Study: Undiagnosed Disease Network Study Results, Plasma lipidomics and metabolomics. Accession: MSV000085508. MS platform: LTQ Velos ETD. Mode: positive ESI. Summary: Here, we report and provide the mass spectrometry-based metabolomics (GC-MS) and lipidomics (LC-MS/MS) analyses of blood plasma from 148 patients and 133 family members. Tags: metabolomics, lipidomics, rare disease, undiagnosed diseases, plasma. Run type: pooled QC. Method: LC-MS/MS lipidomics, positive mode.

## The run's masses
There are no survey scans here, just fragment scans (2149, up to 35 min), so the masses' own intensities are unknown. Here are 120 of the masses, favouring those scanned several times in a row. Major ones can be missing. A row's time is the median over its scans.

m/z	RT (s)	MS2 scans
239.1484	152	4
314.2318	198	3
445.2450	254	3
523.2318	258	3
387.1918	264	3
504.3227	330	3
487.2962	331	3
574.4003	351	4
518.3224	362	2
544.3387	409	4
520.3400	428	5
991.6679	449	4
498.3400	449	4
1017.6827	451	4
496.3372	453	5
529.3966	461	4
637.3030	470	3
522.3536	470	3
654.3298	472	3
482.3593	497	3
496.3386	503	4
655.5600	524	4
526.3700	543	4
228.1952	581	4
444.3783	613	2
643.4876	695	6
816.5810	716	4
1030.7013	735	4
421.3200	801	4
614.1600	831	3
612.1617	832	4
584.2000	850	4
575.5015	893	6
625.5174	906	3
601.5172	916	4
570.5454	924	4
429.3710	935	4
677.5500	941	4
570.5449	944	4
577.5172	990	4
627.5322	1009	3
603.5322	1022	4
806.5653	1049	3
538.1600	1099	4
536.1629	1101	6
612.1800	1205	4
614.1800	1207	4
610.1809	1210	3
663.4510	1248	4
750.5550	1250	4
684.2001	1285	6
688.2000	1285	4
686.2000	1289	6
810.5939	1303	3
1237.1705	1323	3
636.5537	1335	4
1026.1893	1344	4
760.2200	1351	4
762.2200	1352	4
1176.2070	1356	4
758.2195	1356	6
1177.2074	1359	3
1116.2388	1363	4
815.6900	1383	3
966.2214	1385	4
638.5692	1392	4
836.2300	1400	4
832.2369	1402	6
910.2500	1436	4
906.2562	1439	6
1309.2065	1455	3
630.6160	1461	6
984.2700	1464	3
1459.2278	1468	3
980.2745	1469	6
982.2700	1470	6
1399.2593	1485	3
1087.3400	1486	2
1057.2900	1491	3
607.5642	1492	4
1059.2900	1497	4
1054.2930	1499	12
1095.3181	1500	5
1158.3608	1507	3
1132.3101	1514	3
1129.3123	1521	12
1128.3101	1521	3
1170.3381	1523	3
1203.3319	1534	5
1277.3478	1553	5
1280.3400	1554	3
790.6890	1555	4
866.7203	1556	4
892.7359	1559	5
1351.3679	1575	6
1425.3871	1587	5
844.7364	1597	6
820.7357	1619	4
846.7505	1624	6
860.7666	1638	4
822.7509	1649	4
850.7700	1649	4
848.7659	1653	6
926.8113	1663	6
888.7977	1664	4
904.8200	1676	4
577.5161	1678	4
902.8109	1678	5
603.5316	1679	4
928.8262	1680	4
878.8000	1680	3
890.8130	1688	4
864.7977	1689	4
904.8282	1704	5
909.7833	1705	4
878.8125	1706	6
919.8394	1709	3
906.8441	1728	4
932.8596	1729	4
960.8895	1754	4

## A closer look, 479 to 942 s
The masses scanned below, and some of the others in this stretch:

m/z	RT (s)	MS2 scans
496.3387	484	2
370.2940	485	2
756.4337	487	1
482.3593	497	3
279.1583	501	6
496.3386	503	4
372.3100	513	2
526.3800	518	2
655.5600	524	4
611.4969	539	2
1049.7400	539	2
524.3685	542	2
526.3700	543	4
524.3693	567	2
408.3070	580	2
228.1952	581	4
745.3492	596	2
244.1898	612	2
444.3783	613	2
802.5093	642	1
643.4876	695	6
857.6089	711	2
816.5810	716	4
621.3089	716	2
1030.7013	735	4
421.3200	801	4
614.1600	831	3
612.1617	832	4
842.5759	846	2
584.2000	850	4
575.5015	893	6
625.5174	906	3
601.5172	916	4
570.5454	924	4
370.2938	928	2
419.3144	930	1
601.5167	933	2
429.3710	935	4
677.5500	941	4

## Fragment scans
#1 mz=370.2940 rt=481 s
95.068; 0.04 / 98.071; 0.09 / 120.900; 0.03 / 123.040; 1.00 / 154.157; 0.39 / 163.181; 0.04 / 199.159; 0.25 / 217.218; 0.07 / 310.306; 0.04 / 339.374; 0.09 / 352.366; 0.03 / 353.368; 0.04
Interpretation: Best ion formula, uncertain: C21H40NO4+. This scan alone may not settle the call. Much of the strong signal is not assigned to this ion.

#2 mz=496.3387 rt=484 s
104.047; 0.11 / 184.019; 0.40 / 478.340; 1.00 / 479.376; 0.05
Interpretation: Composition C24H51NO7P+; not identified further. This scan alone may not settle the call. Much of the strong signal is not assigned to this ion.

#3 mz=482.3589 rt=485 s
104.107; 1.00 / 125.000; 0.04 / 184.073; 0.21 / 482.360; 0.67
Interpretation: Probably LPC O-16:0, C24H52NO6P, as [M+H]+. Confidence 0.84.
Annotated peaks: 104.107 C5H14NO+; 125.000 C2H6O4P+; 184.073 C5H15NO4P+; 482.360 C24H53NO6P+ (precursor)

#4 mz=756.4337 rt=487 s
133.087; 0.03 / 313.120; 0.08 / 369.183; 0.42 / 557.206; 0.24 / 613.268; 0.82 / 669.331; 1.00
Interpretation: Tentative formulas, best first: C35H66NO16+, score 0.33. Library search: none.

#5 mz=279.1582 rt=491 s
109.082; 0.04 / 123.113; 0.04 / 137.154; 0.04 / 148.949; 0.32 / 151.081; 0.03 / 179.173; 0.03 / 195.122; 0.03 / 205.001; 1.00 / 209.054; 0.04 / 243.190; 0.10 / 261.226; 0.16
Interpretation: Composition C16H23O4+; not identified further. This scan alone may not settle the call. Much of the strong signal is not assigned to this ion.

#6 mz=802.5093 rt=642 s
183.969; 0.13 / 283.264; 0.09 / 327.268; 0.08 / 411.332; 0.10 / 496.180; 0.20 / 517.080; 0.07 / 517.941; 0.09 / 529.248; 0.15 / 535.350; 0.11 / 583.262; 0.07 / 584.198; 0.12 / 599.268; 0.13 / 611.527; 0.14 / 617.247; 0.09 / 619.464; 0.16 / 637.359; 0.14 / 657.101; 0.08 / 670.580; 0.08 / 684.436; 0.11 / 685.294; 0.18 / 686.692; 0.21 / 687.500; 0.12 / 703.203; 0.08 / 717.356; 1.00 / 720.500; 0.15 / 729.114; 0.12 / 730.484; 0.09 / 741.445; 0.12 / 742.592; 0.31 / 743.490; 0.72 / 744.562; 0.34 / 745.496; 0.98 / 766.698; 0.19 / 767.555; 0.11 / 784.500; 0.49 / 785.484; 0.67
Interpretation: Losses from the precursor: NH3 to 785.484, H2O to 784.500. Formula: undetermined. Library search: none.

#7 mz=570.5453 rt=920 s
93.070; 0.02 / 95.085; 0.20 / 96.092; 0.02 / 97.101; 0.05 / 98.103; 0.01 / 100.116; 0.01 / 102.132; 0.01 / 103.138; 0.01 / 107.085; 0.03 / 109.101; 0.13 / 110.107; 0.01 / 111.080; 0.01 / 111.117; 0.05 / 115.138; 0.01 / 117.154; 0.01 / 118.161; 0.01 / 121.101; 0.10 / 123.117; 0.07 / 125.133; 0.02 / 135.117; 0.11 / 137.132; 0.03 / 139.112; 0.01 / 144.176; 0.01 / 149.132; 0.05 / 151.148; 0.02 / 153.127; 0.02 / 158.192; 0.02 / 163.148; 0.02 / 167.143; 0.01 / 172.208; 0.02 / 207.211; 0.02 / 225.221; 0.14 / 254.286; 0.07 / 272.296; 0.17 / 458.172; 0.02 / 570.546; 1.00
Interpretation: Small ions: 163.148 C12H19+, 153.127 C10H17O+, 151.148 C11H19+, 149.132 C11H17+, 137.132 C10H17+, 135.117 C10H15+, 125.133 C9H17+, 123.117 C9H15+, 121.101 C9H13+, 111.117 C8H15+, 109.101 C8H13+, 107.085 C8H11+, 97.101 C7H13+, 95.085 C7H11+, 93.070 C7H9+. Formula: undetermined. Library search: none.

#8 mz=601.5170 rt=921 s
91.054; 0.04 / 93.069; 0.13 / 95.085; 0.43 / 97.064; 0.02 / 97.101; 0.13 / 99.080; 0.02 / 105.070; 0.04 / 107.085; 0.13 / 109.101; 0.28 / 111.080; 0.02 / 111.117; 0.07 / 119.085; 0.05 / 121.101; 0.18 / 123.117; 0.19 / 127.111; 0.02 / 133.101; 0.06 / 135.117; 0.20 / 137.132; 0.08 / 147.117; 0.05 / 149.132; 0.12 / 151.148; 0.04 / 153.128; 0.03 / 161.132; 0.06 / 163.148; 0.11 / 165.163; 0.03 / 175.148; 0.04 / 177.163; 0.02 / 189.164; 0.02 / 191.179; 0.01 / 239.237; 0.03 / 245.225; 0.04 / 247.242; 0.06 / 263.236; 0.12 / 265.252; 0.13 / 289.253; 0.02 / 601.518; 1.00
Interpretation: C39H69O4+; most likely C39H70O5 as [M+H-H2O]+. No structure assigned. Confidence 0.83.
Annotated peaks: 91.054 C7H7+; 93.069 C7H9+; 95.085 C7H11+; 97.064 C6H9O+; 97.101 C7H13+; 99.080 C6H11O+; 105.070 C8H9+; 107.085 C8H11+; 109.101 C8H13+; 111.080 C7H11O+; 111.117 C8H15+; 119.085 C9H11+; 121.101 C9H13+; 123.117 C9H15+; 127.111 C8H15O+; 133.101 C10H13+; 135.117 C10H15+; 137.132 C10H17+; 147.117 C11H15+; 149.132 C11H17+; 151.148 C11H19+; 153.128 C10H17O+; 161.132 C12H17+; 163.148 C12H19+; 165.163 C12H21+; 175.148 C13H19+; 177.163 C13H21+; 239.237 C16H31O+; 245.225 C18H29+; 247.242 C18H31+; 263.236 C18H31O+; 265.252 C18H33O+; 289.253 C20H33O+; 601.518 C39H69O4+ (precursor)

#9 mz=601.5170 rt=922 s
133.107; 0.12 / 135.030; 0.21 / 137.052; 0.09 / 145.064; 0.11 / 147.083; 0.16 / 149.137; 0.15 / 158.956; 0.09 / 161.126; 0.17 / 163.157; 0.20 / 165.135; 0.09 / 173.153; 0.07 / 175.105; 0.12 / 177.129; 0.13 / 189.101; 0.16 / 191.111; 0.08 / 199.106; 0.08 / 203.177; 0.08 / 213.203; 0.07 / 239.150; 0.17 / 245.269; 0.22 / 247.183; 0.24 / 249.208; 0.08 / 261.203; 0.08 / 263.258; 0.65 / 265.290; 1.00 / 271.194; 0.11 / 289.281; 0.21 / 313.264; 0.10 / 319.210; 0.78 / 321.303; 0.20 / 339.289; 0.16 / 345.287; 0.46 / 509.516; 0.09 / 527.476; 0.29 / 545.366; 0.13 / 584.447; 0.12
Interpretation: Best ion formula, uncertain: C39H69O4+. This scan alone may not settle the call. Much of the strong signal is not assigned to this ion.

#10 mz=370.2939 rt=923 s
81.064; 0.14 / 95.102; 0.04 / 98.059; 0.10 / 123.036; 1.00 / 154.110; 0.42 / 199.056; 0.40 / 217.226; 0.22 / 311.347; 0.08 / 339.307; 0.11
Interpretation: Best ion formula, uncertain: C21H40NO4+. This scan alone may not settle the call. Much of the strong signal is not assigned to this ion.

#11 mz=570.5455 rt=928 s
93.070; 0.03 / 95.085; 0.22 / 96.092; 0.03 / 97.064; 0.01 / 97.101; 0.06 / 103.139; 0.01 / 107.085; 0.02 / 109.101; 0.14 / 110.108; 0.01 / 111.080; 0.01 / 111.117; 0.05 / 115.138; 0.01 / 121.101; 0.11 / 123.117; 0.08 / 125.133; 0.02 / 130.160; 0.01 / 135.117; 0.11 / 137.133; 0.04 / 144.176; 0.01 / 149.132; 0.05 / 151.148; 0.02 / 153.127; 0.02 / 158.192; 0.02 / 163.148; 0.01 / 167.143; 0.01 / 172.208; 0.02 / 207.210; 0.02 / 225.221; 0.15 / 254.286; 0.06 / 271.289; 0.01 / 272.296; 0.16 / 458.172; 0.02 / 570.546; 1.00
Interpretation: Small ions: 163.148 C12H19+, 151.148 C11H19+, 149.132 C11H17+, 137.133 C10H17+, 135.117 C10H15+, 125.133 C9H17+, 123.117 C9H15+, 121.101 C9H13+, 111.117 C8H15+, 109.101 C8H13+, 107.085 C8H11+, 97.101 C7H13+, 95.085 C7H11+, 93.070 C7H9+. Formula: undetermined. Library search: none.

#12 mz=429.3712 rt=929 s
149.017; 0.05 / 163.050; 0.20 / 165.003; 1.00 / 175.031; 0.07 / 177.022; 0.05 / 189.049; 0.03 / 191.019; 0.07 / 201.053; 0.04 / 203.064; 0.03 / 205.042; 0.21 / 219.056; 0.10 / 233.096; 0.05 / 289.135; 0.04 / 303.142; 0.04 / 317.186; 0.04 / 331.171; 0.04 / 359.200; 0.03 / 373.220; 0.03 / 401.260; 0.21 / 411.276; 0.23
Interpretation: Composition C29H49O2+; not identified further. This scan alone may not settle the call. Much of the strong signal is not assigned to this ion.

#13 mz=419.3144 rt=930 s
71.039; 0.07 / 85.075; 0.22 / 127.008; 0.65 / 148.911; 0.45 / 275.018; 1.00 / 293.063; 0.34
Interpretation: Composition C26H43O4+; not identified further. This scan alone may not settle the call. Much of the strong signal is not assigned to this ion.

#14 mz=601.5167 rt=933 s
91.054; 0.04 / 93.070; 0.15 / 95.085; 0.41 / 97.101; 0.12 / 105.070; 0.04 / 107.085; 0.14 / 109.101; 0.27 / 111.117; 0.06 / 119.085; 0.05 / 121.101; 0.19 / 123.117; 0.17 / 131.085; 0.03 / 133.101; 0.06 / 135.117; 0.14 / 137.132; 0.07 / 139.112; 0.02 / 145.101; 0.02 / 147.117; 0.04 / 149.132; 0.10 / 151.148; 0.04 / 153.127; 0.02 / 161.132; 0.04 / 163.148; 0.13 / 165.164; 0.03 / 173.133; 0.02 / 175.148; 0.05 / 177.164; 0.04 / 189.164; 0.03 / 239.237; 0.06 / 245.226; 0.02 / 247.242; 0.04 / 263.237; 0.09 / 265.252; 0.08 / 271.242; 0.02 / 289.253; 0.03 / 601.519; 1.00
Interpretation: C39H69O4+; most likely C39H70O5 as [M+H-H2O]+. No structure assigned. Confidence 0.83.
Annotated peaks: 91.054 C7H7+; 93.070 C7H9+; 95.085 C7H11+; 97.101 C7H13+; 105.070 C8H9+; 107.085 C8H11+; 109.101 C8H13+; 111.117 C8H15+; 119.085 C9H11+; 121.101 C9H13+; 123.117 C9H15+; 131.085 C10H11+; 133.101 C10H13+; 135.117 C10H15+; 137.132 C10H17+; 139.112 C9H15O+; 145.101 C11H13+; 147.117 C11H15+; 149.132 C11H17+; 151.148 C11H19+; 153.127 C10H17O+; 161.132 C12H17+; 163.148 C12H19+; 165.164 C12H21+; 173.133 C13H17+; 175.148 C13H19+; 177.164 C13H21+; 189.164 C14H21+; 239.237 C16H31O+; 245.226 C18H29+; 247.242 C18H31+; 263.237 C18H31O+; 265.252 C18H33O+; 271.242 C20H31+; 289.253 C20H33O+; 601.519 C39H69O4+ (precursor)

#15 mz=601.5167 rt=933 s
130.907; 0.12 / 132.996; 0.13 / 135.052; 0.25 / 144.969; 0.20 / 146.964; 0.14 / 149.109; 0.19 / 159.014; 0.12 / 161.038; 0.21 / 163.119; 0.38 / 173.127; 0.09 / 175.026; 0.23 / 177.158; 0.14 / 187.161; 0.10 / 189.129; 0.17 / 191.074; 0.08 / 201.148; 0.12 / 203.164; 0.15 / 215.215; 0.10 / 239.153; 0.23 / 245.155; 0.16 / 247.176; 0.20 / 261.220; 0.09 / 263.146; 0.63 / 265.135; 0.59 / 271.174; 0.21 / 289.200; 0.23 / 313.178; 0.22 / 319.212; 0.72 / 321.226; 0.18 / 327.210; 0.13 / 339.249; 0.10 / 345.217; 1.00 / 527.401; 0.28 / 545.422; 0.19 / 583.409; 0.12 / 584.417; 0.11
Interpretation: Best ion formula, uncertain: C39H69O4+. This scan alone may not settle the call. Much of the strong signal is not assigned to this ion.

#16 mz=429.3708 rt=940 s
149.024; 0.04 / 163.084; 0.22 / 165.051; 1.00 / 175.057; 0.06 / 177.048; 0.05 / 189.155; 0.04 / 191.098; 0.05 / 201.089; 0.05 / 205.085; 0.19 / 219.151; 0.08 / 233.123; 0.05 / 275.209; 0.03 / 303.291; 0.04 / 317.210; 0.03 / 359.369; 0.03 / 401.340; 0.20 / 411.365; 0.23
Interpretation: Composition C29H49O2+; not identified further. This scan alone may not settle the call. Much of the strong signal is not assigned to this ion.

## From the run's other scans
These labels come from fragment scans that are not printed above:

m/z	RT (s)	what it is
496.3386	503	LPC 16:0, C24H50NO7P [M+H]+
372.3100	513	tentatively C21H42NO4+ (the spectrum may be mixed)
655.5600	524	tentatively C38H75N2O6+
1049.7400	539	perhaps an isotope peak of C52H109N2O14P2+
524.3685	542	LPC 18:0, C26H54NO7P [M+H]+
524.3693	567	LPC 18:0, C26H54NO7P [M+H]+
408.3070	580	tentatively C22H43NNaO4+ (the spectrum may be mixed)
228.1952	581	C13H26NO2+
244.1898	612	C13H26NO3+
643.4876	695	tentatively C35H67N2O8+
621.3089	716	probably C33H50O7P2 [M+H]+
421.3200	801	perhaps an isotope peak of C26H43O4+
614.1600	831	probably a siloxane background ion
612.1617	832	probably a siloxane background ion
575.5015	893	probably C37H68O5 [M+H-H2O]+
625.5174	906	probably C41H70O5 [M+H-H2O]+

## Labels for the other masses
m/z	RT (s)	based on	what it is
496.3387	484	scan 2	probably C24H51NO7P+ (the spectrum may be mixed)
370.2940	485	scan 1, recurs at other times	tentatively C21H40NO4+ (the spectrum may be mixed) (perhaps background, or a peak's tail)
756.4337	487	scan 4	unknown
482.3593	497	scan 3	likely LPC O-16:0, C24H52NO6P [M+H]+
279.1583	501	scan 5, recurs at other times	probably C16H23O4+ (the spectrum may be mixed) (perhaps background, or a peak's tail)
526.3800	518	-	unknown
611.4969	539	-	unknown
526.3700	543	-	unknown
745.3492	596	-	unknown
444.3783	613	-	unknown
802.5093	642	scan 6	unknown
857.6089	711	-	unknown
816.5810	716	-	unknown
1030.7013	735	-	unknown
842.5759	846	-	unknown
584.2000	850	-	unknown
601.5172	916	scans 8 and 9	probably C39H70O5 [M+H-H2O]+
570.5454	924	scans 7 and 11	unknown
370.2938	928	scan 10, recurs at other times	tentatively C21H40NO4+ (the spectrum may be mixed) (perhaps background, or a peak's tail)
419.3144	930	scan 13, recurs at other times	probably C26H43O4+ (the spectrum may be mixed) (perhaps background, or a peak's tail)
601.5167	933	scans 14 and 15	probably C39H70O5 [M+H-H2O]+
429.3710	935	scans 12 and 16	probably C29H49O2+ (the spectrum may be mixed)
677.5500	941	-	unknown